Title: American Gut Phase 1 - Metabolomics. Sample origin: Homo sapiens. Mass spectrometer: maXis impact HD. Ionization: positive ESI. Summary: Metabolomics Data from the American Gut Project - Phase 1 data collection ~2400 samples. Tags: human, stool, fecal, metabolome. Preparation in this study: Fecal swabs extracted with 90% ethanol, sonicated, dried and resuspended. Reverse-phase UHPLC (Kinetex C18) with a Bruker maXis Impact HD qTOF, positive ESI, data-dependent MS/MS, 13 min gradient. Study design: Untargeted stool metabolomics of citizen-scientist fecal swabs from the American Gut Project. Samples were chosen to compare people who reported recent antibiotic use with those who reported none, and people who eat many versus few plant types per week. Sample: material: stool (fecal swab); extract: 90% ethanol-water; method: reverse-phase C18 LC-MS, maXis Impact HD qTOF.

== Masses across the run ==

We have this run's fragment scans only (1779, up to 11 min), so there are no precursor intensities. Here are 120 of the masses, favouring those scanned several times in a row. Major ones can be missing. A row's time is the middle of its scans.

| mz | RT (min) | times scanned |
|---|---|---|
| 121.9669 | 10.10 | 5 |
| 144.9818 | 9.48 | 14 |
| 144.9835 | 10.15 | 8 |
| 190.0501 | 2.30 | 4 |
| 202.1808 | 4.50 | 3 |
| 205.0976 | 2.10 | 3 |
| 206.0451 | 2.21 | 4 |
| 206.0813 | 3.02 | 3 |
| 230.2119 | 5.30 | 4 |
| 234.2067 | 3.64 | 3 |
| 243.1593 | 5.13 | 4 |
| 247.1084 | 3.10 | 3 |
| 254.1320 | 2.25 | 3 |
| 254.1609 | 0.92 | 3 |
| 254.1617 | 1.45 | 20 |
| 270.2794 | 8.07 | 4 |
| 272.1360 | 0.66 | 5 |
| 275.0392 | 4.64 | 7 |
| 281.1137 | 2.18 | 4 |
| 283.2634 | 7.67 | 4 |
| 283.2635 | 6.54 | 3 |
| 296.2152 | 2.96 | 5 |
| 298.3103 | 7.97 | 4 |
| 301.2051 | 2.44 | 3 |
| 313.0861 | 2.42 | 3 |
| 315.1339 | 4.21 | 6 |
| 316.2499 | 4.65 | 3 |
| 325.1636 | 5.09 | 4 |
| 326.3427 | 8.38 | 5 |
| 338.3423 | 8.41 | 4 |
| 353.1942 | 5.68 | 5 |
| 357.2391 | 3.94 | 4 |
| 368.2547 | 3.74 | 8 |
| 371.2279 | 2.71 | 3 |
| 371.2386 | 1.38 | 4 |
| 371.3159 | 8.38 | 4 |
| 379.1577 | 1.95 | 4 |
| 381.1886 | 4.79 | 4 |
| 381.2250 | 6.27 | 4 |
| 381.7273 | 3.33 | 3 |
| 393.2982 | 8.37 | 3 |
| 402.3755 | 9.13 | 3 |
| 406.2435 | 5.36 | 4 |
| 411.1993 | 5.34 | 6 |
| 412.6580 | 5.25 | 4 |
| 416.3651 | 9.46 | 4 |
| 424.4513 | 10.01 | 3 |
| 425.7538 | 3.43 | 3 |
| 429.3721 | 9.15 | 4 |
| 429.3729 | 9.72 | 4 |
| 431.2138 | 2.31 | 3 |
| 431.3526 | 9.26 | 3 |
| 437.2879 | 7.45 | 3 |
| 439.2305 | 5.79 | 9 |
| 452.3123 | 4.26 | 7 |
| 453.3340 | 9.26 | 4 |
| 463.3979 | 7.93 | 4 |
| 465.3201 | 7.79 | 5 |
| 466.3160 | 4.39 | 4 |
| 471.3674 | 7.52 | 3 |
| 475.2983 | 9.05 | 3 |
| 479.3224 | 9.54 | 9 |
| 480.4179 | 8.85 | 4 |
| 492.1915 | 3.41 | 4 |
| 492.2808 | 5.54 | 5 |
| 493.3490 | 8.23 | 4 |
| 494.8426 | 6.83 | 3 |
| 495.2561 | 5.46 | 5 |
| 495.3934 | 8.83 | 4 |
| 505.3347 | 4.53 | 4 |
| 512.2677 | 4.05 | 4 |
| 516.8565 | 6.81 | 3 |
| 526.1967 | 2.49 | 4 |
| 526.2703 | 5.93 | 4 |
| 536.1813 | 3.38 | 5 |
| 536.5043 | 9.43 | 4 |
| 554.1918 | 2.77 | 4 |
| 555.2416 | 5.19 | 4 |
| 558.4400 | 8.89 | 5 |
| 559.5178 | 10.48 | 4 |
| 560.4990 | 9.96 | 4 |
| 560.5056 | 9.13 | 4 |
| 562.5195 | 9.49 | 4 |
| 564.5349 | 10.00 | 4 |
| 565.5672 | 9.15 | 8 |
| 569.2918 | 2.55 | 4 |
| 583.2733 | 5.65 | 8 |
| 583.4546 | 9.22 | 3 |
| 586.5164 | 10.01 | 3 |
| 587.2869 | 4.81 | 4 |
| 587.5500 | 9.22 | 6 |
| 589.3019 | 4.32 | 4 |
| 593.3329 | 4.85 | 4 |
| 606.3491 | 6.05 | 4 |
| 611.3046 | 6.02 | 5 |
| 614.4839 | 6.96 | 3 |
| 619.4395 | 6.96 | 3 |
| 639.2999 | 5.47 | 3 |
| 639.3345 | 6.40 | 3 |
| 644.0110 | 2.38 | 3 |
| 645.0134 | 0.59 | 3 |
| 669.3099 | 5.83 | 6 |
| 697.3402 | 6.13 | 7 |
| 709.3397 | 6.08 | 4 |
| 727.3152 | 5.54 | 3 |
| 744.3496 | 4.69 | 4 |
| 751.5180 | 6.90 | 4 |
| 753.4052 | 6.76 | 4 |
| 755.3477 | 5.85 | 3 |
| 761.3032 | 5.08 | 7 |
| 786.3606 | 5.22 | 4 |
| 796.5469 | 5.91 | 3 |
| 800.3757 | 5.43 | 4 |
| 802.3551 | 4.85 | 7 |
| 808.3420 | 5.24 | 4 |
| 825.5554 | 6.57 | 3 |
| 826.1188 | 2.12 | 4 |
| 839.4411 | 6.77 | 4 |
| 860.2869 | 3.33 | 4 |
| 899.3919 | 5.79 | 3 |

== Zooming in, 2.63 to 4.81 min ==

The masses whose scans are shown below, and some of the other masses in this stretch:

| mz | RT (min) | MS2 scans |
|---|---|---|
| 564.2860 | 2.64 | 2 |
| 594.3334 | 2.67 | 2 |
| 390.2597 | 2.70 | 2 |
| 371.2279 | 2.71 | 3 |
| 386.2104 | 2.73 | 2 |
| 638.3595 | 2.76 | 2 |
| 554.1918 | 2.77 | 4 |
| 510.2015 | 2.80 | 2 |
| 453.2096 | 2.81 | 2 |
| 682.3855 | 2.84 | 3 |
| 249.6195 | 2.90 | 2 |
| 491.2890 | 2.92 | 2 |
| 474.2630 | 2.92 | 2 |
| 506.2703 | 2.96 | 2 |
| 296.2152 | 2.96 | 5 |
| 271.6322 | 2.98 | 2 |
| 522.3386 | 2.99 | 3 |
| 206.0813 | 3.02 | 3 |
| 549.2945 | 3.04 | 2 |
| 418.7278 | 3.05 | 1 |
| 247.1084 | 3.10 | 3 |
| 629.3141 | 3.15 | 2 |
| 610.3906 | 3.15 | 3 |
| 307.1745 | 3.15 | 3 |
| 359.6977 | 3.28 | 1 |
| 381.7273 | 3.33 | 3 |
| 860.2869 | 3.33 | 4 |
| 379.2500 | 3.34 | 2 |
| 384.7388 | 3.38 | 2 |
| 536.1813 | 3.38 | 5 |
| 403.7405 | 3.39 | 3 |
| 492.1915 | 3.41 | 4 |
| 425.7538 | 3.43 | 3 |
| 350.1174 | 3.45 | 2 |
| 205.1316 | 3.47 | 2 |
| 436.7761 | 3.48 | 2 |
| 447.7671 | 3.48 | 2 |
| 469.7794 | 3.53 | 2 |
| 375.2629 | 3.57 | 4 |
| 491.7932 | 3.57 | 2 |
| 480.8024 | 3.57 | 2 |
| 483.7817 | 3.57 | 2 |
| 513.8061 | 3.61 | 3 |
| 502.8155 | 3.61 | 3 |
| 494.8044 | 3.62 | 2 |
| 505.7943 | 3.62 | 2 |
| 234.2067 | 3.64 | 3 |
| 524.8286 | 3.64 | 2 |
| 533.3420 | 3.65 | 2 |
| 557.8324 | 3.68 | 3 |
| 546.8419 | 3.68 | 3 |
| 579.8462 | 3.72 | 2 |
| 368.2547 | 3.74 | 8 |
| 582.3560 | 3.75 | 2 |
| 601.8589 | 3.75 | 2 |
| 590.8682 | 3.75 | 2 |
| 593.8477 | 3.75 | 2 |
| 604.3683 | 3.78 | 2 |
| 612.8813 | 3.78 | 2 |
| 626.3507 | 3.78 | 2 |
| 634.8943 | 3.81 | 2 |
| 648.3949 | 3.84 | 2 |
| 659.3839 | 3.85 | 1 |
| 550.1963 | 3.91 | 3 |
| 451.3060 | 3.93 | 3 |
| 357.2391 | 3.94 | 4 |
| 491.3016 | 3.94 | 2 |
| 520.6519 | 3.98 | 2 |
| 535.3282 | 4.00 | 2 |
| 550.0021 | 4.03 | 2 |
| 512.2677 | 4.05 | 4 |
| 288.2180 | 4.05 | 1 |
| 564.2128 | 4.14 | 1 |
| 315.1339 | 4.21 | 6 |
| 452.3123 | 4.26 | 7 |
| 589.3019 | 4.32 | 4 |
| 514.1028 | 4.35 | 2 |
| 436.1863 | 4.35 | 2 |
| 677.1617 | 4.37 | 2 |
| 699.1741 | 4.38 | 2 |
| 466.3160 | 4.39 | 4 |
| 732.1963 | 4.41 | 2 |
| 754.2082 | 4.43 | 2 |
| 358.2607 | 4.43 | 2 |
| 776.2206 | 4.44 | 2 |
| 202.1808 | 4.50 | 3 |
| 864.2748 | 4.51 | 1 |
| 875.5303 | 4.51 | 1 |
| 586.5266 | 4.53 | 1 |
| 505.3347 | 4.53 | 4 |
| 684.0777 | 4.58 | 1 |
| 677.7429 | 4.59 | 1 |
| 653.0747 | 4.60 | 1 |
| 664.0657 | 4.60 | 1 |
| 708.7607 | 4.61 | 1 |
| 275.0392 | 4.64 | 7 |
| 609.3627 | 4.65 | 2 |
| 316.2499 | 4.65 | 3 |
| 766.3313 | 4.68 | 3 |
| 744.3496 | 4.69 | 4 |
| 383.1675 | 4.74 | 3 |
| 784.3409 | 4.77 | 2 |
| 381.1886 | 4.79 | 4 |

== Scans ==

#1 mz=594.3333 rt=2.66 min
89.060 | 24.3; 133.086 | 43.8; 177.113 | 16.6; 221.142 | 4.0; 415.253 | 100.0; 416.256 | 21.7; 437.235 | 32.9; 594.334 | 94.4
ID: Ion C24H52NO15+, likely [M+NH4]+ of C24H48O15; structure open. (p = 0.96). Likely class: Organooxygen compounds.
Chance of each structure for C24H48O15 [M+NH4]+:
  OCCOCCOCCOCCOCCOCCOCCOCCOCCOC1OC(CO)C(O)C(O)C1O (in silico) 21%
  none of these 79%
Peak assignments:
  89.060: C4H9O2+
  177.113: C8H17O4+
  415.253: C18H39O10+ (loss of C6H13NO5)
  594.334: C24H52NO15+ (precursor)

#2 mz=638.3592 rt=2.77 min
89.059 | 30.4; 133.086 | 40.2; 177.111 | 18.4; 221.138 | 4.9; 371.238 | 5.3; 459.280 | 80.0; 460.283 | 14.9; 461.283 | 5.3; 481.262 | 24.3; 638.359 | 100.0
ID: Ion C26H56NO16+, likely [M+NH4]+ of C26H52O16; structure open. (p = 0.95). Likely class: Organooxygen compounds.
Chance of each structure for C26H52O16 [M+NH4]+:
  OCCOCCOCCOCCOCCOCCOCCOCCOCCOCCOC1OC(CO)C(O)C(O)C1O (in silico) 21%
  none of these 79%
Peak assignments:
  89.059: C4H9O2+
  221.138: C10H21O5+
  459.280: C20H43O11+ (loss of C6H13NO5)
  638.359: C26H56NO16+ (precursor)

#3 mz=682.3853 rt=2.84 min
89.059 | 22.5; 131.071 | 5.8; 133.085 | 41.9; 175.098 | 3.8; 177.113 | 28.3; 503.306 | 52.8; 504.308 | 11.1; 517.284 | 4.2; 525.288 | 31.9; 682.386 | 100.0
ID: Ion C28H60NO17+, likely [M+NH4]+ of C28H56O17; structure open. (p = 0.92). Likely class: Organooxygen compounds.
Chance of each structure for C28H56O17 [M+NH4]+:
  OCCOCCOCCOCCOCCOCCOCCOCCOCCOCCOCCOC1OC(CO)C(O)C(O)C1O (in silico) 22%
  none of these 78%
Peak assignments:
  89.059: C4H9O2+
  131.071: C6H11O3+
  175.098: C8H15O4+
  177.113: C8H17O4+
  503.306: C22H47O12+ (loss of C6H13NO5)
  517.284: C22H45O13+ (loss of C6H15NO4)
  682.386: C28H60NO17+ (precursor)

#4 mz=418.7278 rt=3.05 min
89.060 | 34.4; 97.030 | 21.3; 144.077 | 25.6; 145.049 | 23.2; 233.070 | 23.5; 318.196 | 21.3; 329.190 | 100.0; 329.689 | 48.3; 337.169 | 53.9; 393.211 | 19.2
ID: Low-mass fragments fit 89.060 C4H9O2+. Commonly read as 89.060 (polyethylene glycol unit), though other structures fit. Formula: undetermined. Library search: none.

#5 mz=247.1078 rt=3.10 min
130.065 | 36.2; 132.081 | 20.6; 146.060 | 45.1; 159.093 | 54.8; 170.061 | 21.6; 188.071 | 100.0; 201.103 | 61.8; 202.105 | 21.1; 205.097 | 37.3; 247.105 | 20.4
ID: Putatively N-Acetyltryptophan (C13H14N2O3, [M+H]+): CC(=O)NC(Cc1c[nH]c2ccccc12)C(=O)O A positional isomer or stereoisomer could give the same spectrum. Belongs to Organic acids and derivatives > Carboxylic acids and derivatives.
Peak assignments:
  130.065: C9H8N+ indolylmethyl (quinolinium)
  132.081: C9H10N+ from *Cc1c[nH]c2ccccc12
  146.060: C9H8NO+ (loss of C4H7NO2)
  159.093: C10H11N2+ tryptophan immonium
  170.061: C11H8NO+ (loss of C2H7NO2)
  188.071: C11H10NO2+ from *C(Cc1c[nH]c2ccccc12)C(=O)O
  201.103: C12H13N2O+ (loss of CH2O2)
  205.097: C11H13N2O2+ (loss of C2H2O)
  247.105: C13H15N2O3+ (precursor)

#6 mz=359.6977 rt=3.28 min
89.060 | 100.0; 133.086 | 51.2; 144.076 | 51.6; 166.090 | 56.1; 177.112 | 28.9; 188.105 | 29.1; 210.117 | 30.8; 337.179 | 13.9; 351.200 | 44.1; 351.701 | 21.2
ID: Low-mass fragments fit 144.076 C5H10N3O2+, 89.060 C4H9O2+. Commonly read as 89.060 (polyethylene glycol unit), though other structures fit. Formula: undetermined. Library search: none.

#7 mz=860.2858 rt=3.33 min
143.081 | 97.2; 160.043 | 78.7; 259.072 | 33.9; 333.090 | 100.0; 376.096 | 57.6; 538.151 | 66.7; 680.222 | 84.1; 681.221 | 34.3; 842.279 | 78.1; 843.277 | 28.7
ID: Mass differences fit C6H12O6 to 680.222. Formula: undetermined. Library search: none.

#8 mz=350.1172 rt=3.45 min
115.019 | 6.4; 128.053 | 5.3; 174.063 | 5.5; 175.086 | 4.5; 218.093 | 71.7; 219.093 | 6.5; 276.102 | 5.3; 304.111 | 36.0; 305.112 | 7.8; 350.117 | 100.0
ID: Best ion formula, uncertain: C16H20N3O4S+. Possibly formed in the source. (p = 0.80).
Peak assignments:
  128.053: C6H10NS+
  175.086: C10H11N2O+ (loss of C6H9NO3S)
  218.093: C11H12N3O2+ (loss of C5H8O2S)
  304.111: C15H18N3O2S+ (loss of CH2O2)
  350.117: C16H20N3O4S+ (precursor)

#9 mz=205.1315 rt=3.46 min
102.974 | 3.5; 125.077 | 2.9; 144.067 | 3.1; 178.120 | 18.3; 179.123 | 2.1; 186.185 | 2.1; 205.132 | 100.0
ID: The ion is C10H18N2NaO+. (p = 0.93).
Peak assignments:
  178.120: C9H17NNaO+ (loss of HCN)
  205.132: C10H18N2NaO+ (precursor)

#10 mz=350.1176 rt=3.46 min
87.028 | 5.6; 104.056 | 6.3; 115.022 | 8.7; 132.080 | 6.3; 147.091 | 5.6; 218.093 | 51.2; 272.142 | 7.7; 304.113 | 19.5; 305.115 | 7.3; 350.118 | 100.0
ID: Best ion formula, uncertain: C16H20N3O4S+. Possibly formed in the source. (p = 0.86).
Peak assignments:
  115.022: C5H7OS+
  132.080: C9H10N+
  147.091: C9H11N2+
  218.093: C11H12N3O2+ (loss of C5H8O2S)
  304.113: C15H18N3O2S+ (loss of CH2O2)
  350.118: C16H20N3O4S+ (precursor)

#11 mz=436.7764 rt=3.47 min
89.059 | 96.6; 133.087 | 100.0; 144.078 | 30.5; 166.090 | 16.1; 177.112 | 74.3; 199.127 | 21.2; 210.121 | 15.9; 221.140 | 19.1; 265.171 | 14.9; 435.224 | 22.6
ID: Low-mass fragments fit 89.059 C4H9O2+. Commonly read as 89.059 (polyethylene glycol unit), though other structures fit. Formula: undetermined. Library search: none.

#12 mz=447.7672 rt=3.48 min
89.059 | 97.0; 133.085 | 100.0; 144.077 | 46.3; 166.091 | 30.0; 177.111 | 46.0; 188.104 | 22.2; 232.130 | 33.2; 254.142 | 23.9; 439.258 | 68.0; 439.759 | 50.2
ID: Low-mass fragments fit 89.059 C4H9O2+. Commonly read as 89.059 (polyethylene glycol unit), though other structures fit. Formula: undetermined. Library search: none.

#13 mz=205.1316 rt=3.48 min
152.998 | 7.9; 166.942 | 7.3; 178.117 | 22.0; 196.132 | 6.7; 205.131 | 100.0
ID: Best ion formula, uncertain: C10H18N2NaO+. This scan alone may not settle the call.

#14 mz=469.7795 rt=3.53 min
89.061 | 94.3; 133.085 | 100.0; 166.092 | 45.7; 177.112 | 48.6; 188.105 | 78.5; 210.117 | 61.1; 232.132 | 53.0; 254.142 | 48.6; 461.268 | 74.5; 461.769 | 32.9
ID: Low-mass fragments fit 89.061 C4H9O2+. Commonly read as 89.061 (polyethylene glycol unit), though other structures fit. Formula: undetermined. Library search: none.

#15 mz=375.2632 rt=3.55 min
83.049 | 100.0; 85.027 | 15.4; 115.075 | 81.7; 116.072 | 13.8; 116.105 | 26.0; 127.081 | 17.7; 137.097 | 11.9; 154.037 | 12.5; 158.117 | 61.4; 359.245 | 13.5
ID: Low-mass fragments fit 137.097 C9H13O+. Tentative formulas, best first: C22H35N2O3+, score 0.12. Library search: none.

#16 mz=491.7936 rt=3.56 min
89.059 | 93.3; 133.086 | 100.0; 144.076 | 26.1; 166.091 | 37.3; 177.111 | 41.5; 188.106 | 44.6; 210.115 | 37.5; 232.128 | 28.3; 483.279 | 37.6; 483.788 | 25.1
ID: Low-mass fragments fit 144.076 C5H10N3O2+, 89.059 C4H9O2+. Commonly read as 89.059 (polyethylene glycol unit), though other structures fit. Formula: undetermined. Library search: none.

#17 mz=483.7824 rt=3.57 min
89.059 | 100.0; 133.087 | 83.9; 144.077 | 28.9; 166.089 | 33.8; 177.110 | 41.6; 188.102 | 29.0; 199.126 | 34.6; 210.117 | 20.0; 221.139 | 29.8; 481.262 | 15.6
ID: Low-mass fragments fit 89.059 C4H9O2+. Commonly read as 89.059 (polyethylene glycol unit), though other structures fit. Formula: undetermined. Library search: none.

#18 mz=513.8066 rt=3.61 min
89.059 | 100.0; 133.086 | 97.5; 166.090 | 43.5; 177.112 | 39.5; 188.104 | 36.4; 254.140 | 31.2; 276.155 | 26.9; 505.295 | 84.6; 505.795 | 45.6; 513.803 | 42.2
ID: Low-mass fragments fit 89.059 C4H9O2+. Commonly read as 89.059 (polyethylene glycol unit), though other structures fit. Formula: undetermined. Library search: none.

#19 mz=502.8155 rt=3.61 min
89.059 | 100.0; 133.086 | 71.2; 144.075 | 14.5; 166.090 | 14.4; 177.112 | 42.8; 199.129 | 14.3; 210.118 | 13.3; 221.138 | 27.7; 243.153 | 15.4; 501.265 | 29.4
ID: Low-mass fragments fit 89.059 C4H9O2+. Commonly read as 89.059 (polyethylene glycol unit), though other structures fit. Formula: undetermined. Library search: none.

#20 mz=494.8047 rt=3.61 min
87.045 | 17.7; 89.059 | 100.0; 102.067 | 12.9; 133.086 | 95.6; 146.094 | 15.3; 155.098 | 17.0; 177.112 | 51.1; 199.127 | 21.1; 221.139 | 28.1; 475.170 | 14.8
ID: Low-mass fragments fit 89.059 C4H9O2+, 87.045 C4H7O2+. Commonly read as 89.059 (polyethylene glycol unit), though other structures fit. Formula: undetermined. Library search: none.

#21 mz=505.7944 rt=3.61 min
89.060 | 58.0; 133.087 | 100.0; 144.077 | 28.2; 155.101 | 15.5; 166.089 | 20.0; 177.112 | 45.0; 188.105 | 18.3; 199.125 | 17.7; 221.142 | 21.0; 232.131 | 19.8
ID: Low-mass fragments fit 89.060 C4H9O2+. Commonly read as 89.060 (polyethylene glycol unit), though other structures fit. Formula: undetermined. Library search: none.

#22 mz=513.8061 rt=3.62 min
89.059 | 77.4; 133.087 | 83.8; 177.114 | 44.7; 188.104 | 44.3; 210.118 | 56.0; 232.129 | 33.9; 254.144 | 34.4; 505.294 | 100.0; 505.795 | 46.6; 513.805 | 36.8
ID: Low-mass fragments fit 89.059 C4H9O2+. Commonly read as 89.059 (polyethylene glycol unit), though other structures fit. Formula: undetermined. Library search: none.

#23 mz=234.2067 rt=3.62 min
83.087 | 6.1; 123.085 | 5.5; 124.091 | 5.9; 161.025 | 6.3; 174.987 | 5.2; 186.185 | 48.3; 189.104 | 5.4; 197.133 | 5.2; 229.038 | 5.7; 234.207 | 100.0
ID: Best ion formula, uncertain: C12H28NO3+. (p = 0.76).
Chance of each structure:
  N,N-bis(2-hydroxyethyl)octan-1-amine oxide, CCCCCCCC[N+]([O-])(CCO)CCO as [M+H]+ 14%
  hexyl-hydroxy-(4-hydroxybutyl)-(2-hydroxyethyl)azanium, CCCCCC[N+](O)(CCO)CCCCO as [M]+ 4%
  none of these 82%
Peak assignments:
  186.185: C11H24NO+ (loss of CH4O2)
  234.207: C12H28NO3+ (precursor)

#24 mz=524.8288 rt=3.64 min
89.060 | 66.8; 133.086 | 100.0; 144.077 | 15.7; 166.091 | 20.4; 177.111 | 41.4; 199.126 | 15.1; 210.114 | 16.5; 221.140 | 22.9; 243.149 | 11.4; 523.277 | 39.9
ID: Low-mass fragments fit 89.060 C4H9O2+. Commonly read as 89.060 (polyethylene glycol unit), though other structures fit. Formula: undetermined. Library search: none.

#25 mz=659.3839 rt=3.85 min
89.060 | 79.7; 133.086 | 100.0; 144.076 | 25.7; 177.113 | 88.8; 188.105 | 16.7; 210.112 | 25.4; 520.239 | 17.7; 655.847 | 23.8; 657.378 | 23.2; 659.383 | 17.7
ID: Low-mass fragments fit 144.076 C5H10N3O2+, 89.060 C4H9O2+. Commonly read as 89.060 (polyethylene glycol unit), though other structures fit. Formula: undetermined. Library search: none.

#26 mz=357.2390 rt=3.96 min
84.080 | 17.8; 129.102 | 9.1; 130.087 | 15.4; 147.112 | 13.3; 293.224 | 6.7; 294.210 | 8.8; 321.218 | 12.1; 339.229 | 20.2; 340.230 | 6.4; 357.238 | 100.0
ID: Ion C18H33N2O5+, likely [M+H]+ of C18H32N2O5; structure open. (p = 0.95).
Peak assignments:
  84.080: C5H10N+
  129.102: C6H13N2O+
  130.087: C6H12NO2+
  147.112: C6H15N2O2+
  293.224: C17H29N2O2+ (loss of CH2O2 + H2O)
  321.218: C18H29N2O3+ (loss of 2 H2O)
  339.229: C18H31N2O4+ (loss of H2O)
  357.238: C18H33N2O5+ (precursor)

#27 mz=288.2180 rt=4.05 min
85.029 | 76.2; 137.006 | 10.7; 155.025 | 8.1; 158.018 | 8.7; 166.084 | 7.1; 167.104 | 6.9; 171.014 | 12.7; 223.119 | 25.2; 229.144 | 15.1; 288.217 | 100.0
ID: The ion is C15H30NO4+. (p = 0.98). Likely class: Fatty Acyls.
Peak assignments:
  85.029: C4H5O2+
  229.144: C12H21O4+ (loss of C3H9N)
  288.217: C15H30NO4+ (precursor)

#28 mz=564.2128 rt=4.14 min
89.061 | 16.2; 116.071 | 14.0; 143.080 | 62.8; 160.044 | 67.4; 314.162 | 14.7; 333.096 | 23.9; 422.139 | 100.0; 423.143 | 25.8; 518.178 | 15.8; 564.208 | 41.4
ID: Low-mass fragments fit 116.071 C5H10NO2+. Formula: undetermined. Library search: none.

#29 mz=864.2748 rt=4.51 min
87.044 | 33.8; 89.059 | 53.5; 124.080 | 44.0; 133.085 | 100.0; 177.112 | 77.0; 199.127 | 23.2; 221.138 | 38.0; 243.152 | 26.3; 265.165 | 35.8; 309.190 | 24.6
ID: Low-mass fragments fit 89.059 C4H9O2+, 87.044 C4H7O2+. Commonly read as 89.059 (polyethylene glycol unit), though other structures fit. Formula: undetermined. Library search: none.

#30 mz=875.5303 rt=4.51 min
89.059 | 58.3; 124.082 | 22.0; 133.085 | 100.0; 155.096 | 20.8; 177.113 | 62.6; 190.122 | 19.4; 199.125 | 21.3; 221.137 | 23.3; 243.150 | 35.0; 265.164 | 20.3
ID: Low-mass fragments fit 89.059 C4H9O2+. Commonly read as 89.059 (polyethylene glycol unit), though other structures fit. Formula: undetermined. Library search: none.

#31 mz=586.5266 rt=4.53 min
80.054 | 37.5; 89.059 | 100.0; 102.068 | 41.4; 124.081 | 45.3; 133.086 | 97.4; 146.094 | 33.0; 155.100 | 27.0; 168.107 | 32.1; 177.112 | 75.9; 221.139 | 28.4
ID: Low-mass fragments fit 89.059 C4H9O2+. Commonly read as 89.059 (polyethylene glycol unit), though other structures fit. Formula: undetermined. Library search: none.

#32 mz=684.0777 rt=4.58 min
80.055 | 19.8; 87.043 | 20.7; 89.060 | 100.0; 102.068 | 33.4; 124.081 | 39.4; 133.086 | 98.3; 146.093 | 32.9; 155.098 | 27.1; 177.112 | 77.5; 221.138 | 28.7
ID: Low-mass fragments fit 89.060 C4H9O2+, 87.043 C4H7O2+. Commonly read as 89.060 (polyethylene glycol unit), though other structures fit. Formula: undetermined. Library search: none.

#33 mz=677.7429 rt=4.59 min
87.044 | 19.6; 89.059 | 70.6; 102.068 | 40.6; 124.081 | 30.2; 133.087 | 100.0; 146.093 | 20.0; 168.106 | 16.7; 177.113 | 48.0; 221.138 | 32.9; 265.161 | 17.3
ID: Low-mass fragments fit 89.059 C4H9O2+, 87.044 C4H7O2+. Commonly read as 89.059 (polyethylene glycol unit), though other structures fit. Formula: undetermined. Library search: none.

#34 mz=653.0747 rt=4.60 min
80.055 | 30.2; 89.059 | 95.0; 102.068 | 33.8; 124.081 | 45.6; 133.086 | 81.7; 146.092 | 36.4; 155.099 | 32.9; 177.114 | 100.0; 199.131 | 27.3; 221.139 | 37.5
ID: Low-mass fragments fit 89.059 C4H9O2+. Commonly read as 89.059 (polyethylene glycol unit), though other structures fit. Formula: undetermined. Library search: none.

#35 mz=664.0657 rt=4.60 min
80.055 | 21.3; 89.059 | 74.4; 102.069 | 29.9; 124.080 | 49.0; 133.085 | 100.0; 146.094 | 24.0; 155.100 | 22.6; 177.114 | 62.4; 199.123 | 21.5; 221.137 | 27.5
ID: Low-mass fragments fit 89.059 C4H9O2+. Commonly read as 89.059 (polyethylene glycol unit), though other structures fit. Formula: undetermined. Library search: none.

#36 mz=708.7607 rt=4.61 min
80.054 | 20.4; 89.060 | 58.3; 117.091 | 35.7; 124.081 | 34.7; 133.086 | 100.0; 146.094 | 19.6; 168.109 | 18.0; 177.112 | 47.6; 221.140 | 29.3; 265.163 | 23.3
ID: Low-mass fragments fit 89.060 C4H9O2+. Commonly read as 89.060 (polyethylene glycol unit), though other structures fit. Formula: undetermined. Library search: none.

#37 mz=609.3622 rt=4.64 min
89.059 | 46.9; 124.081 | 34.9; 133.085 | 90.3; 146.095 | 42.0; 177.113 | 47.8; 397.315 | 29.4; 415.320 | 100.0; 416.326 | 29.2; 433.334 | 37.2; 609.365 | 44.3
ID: Best ion formula, uncertain: C33H53O10+.

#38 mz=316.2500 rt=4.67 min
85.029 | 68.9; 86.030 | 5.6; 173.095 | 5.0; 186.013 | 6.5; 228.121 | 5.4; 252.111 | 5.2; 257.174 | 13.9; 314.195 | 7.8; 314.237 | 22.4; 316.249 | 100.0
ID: [M+H]+ of CAR 10:0, C17H33NO4 (rule-based lipid annotation). The spectrum gives chain length, not branching or attachment site.
Peak assignments:
  85.029: C4H5O2+
  173.095: C12H13O+
  257.174: C14H25O4+ (loss of C3H9N)
  316.249: C17H34NO4+ (precursor)

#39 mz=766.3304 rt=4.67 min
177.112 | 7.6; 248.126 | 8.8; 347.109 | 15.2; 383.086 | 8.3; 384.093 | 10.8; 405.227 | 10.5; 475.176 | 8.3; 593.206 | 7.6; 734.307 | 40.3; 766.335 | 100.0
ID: Best ion formula, uncertain: C41H49N3NaO10+. (p = 0.65). Likely class: Macrolactams.
Chance of each structure for C41H49N3O10 [M+Na]+:
  COC1C=COC2(C)Oc3c(C)c(O)c4c(O)c(c5c(nc6cc(C)ccn65)c4c3C2=O)NC(=O)C(C)=CC=CC(C)C(O)C(C)C(O)C(C)C(O)C1C 38%
  none of these 62%
Peak assignments:
  248.126: C12H19NNaO3+
  593.206: C33H32NNaO8+•
  734.307: C40H45N3NaO9+ (loss of CH4O)
  766.335: C41H49N3NaO10+ (precursor)

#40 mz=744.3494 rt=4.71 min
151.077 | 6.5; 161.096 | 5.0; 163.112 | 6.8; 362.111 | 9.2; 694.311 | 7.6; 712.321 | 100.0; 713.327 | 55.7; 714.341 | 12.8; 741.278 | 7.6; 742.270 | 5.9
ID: Tentatively COC1C=COC2(C)Oc3c(C)c(O)c4c(O)c(c5c(nc6cc(C)ccn65)c4c3C2=O)NC(=O)C(C)=CC=CC(C)C(O)C(C)C(O)C(C)C(O)C1C (C41H49N3O10, [M+H]+). (p = 0.67).
Chance of each structure for C41H49N3O10 [M+H]+:
  COC1C=COC2(C)Oc3c(C)c(O)c4c(O)c(c5c(nc6cc(C)ccn65)c4c3C2=O)NC(=O)C(C)=CC=CC(C)C(O)C(C)C(O)C(C)C(O)C1C 67%
  none of these 33%
Peak assignments:
  161.096: C11H13O+
  163.112: C11H15O+
  694.311: C40H44N3O8+
  712.321: C40H46N3O9+ (loss of CH4O)
  713.327: C40H47N3O9+•
  714.341: C40H48N3O9+ (loss of CH2O)

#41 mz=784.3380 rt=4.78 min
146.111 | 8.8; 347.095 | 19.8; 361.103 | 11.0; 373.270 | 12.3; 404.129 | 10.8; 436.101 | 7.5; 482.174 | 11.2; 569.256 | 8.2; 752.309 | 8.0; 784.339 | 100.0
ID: Mass differences fit CH4O to 752.309. Formula: undetermined. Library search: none.

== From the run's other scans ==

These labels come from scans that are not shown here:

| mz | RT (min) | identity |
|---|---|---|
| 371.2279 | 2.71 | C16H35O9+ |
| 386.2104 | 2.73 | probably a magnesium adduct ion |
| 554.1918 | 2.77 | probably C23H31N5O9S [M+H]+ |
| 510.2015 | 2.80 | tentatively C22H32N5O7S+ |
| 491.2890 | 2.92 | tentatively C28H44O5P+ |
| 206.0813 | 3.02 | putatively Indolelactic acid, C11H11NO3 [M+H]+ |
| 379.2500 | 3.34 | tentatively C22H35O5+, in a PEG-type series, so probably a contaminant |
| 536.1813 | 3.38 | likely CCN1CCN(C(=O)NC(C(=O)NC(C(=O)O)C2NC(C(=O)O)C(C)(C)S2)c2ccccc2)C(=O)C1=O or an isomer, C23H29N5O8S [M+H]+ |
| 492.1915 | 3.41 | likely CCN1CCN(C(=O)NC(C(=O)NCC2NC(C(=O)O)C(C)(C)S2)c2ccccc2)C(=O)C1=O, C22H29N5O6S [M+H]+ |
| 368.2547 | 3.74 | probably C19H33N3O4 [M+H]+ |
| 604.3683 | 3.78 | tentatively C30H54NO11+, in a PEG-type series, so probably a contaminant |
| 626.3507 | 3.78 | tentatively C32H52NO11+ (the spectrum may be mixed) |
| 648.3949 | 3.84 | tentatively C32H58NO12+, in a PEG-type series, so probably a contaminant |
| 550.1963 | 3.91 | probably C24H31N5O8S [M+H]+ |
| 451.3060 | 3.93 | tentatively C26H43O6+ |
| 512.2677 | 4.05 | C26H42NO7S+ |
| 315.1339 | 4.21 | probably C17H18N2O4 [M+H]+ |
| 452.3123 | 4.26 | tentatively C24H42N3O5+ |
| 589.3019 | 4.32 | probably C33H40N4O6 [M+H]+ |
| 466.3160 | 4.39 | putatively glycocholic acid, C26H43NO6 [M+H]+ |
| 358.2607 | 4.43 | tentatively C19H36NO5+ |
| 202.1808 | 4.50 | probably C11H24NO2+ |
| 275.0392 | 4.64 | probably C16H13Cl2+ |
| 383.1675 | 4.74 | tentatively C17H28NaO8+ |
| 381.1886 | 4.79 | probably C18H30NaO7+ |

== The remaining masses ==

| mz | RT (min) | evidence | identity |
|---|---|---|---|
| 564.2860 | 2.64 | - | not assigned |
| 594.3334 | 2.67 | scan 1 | probably C24H48O15 [M+NH4]+, in a PEG-type series, so probably a contaminant |
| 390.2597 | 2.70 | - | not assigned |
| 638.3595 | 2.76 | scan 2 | probably C26H52O16 [M+NH4]+, in a PEG-type series, so probably a contaminant |
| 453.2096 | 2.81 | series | probably a PEG-type polymer or detergent, one of a series 44.026 Da apart in neutral mass |
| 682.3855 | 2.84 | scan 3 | probably C28H56O17 [M+NH4]+, in a PEG-type series, so probably a contaminant |
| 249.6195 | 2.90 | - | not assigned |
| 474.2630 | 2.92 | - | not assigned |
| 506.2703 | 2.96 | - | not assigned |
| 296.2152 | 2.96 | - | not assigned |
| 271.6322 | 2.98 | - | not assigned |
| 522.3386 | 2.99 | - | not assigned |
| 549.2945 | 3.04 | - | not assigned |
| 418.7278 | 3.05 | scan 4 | not assigned |
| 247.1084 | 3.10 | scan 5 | putatively N-Acetyltryptophan, C13H14N2O3 [M+H]+ |
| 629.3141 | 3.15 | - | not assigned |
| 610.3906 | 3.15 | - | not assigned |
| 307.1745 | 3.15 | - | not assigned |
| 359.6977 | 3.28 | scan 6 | not assigned |
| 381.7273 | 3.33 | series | probably a PEG-type polymer or detergent, one of a series 44.026 Da apart in neutral mass |
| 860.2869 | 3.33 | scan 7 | not assigned |
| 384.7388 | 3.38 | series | probably a PEG-type polymer or detergent, one of a series 44.026 Da apart in neutral mass |
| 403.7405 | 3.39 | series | probably a PEG-type polymer or detergent, one of a series 44.026 Da apart in neutral mass |
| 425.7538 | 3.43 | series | probably a PEG-type polymer or detergent, one of a series 44.026 Da apart in neutral mass |
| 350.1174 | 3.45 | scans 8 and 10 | tentatively C16H20N3O4S+ |
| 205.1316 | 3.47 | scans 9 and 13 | C10H18N2NaO+ |
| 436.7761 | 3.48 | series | probably a PEG-type polymer or detergent, one of a series 44.026 Da apart in neutral mass |
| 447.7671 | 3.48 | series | probably a PEG-type polymer or detergent, one of a series 44.026 Da apart in neutral mass |
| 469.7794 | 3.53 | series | probably a PEG-type polymer or detergent, one of a series 44.026 Da apart in neutral mass |
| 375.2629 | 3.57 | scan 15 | not assigned |
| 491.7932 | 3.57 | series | probably a PEG-type polymer or detergent, one of a series 44.026 Da apart in neutral mass |
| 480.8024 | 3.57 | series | probably a PEG-type polymer or detergent, one of a series 44.026 Da apart in neutral mass |
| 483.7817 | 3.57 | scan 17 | not assigned |
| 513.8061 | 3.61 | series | probably a PEG-type polymer or detergent, one of a series 44.026 Da apart in neutral mass |
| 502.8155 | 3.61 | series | probably a PEG-type polymer or detergent, one of a series 44.026 Da apart in neutral mass |
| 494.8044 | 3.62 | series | probably a PEG-type polymer or detergent, one of a series 44.026 Da apart in neutral mass |
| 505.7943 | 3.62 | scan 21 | not assigned |
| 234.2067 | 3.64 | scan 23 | tentatively C12H28NO3+ |
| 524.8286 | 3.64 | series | probably a PEG-type polymer or detergent, one of a series 44.026 Da apart in neutral mass |
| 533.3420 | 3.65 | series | probably a PEG-type polymer or detergent, one of a series 44.026 Da apart in neutral mass |
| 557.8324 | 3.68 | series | probably a PEG-type polymer or detergent, one of a series 44.026 Da apart in neutral mass |
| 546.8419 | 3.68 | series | probably a PEG-type polymer or detergent, one of a series 44.026 Da apart in neutral mass |
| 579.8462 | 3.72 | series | probably a PEG-type polymer or detergent, one of a series 44.026 Da apart in neutral mass |
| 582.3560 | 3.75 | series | probably a PEG-type polymer or detergent, one of a series 44.026 Da apart in neutral mass |
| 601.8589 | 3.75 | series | probably a PEG-type polymer or detergent, one of a series 44.026 Da apart in neutral mass |
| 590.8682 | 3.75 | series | probably a PEG-type polymer or detergent, one of a series 44.026 Da apart in neutral mass |
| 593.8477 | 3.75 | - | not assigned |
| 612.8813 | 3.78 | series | probably a PEG-type polymer or detergent, one of a series 44.026 Da apart in neutral mass |
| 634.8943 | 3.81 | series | probably a PEG-type polymer or detergent, one of a series 44.026 Da apart in neutral mass |
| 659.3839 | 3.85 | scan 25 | not assigned |
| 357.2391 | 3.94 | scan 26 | probably C18H32N2O5 [M+H]+ |
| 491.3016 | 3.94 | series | probably a PEG-type polymer or detergent, one of a series 44.026 Da apart in neutral mass |
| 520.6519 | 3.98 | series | probably a PEG-type polymer or detergent, one of a series 44.026 Da apart in neutral mass |
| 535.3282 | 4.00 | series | probably a PEG-type polymer or detergent, one of a series 44.026 Da apart in neutral mass |
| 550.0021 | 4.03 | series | probably a PEG-type polymer or detergent, one of a series 44.026 Da apart in neutral mass |
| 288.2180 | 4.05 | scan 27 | C15H30NO4+ |
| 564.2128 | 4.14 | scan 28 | not assigned |
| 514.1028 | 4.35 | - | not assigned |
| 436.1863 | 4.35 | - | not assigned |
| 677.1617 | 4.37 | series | probably a PEG-type polymer or detergent, one of a series 44.026 Da apart in neutral mass |
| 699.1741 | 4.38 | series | probably a PEG-type polymer or detergent, one of a series 44.026 Da apart in neutral mass |
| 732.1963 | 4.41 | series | probably a PEG-type polymer or detergent, one of a series 44.026 Da apart in neutral mass |
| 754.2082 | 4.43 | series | probably a PEG-type polymer or detergent, one of a series 44.026 Da apart in neutral mass |
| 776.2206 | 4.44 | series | probably a PEG-type polymer or detergent, one of a series 44.026 Da apart in neutral mass |
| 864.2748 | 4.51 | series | probably a PEG-type polymer or detergent, one of a series 44.026 Da apart in neutral mass |
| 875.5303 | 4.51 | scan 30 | not assigned |
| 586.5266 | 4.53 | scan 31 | not assigned |
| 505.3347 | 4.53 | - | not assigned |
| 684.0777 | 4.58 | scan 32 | not assigned |
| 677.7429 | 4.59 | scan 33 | not assigned |
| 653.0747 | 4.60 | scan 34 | not assigned |
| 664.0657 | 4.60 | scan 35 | not assigned |
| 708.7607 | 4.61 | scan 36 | not assigned |
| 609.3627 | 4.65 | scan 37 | tentatively C33H53O10+ |
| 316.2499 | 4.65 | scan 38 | CAR 10:0, C17H33NO4 [M+H]+ |
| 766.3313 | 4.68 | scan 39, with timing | probably [M+Na]+ of the molecule that gives 744.3496 (C41H49N3O10) |
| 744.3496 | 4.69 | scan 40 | tentatively COC1C=COC2(C)Oc3c(C)c(O)c4c(O)c(c5c(nc6cc(C)ccn65)c4c3C2=O)NC(=O)C(C)=CC=CC(C)C(O)C(C)C(O)C(C)C(O)C1C, C41H49N3O10 [M+H]+ |
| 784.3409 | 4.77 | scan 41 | not assigned |

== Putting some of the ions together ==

- At 4.69 min, 2 masses probably come from one molecule, tentatively COC1C=COC2(C)Oc3c(C)c(O)c4c(O)c(c5c(nc6cc(C)ccn65)c4c3C2=O)NC(=O)C(C)=CC=CC(C)C(O)C(C)C(O)C(C)C(O)C1C (C41H49N3O10): 744.3496 [M+H]+ and 766.3313 [M+Na]+.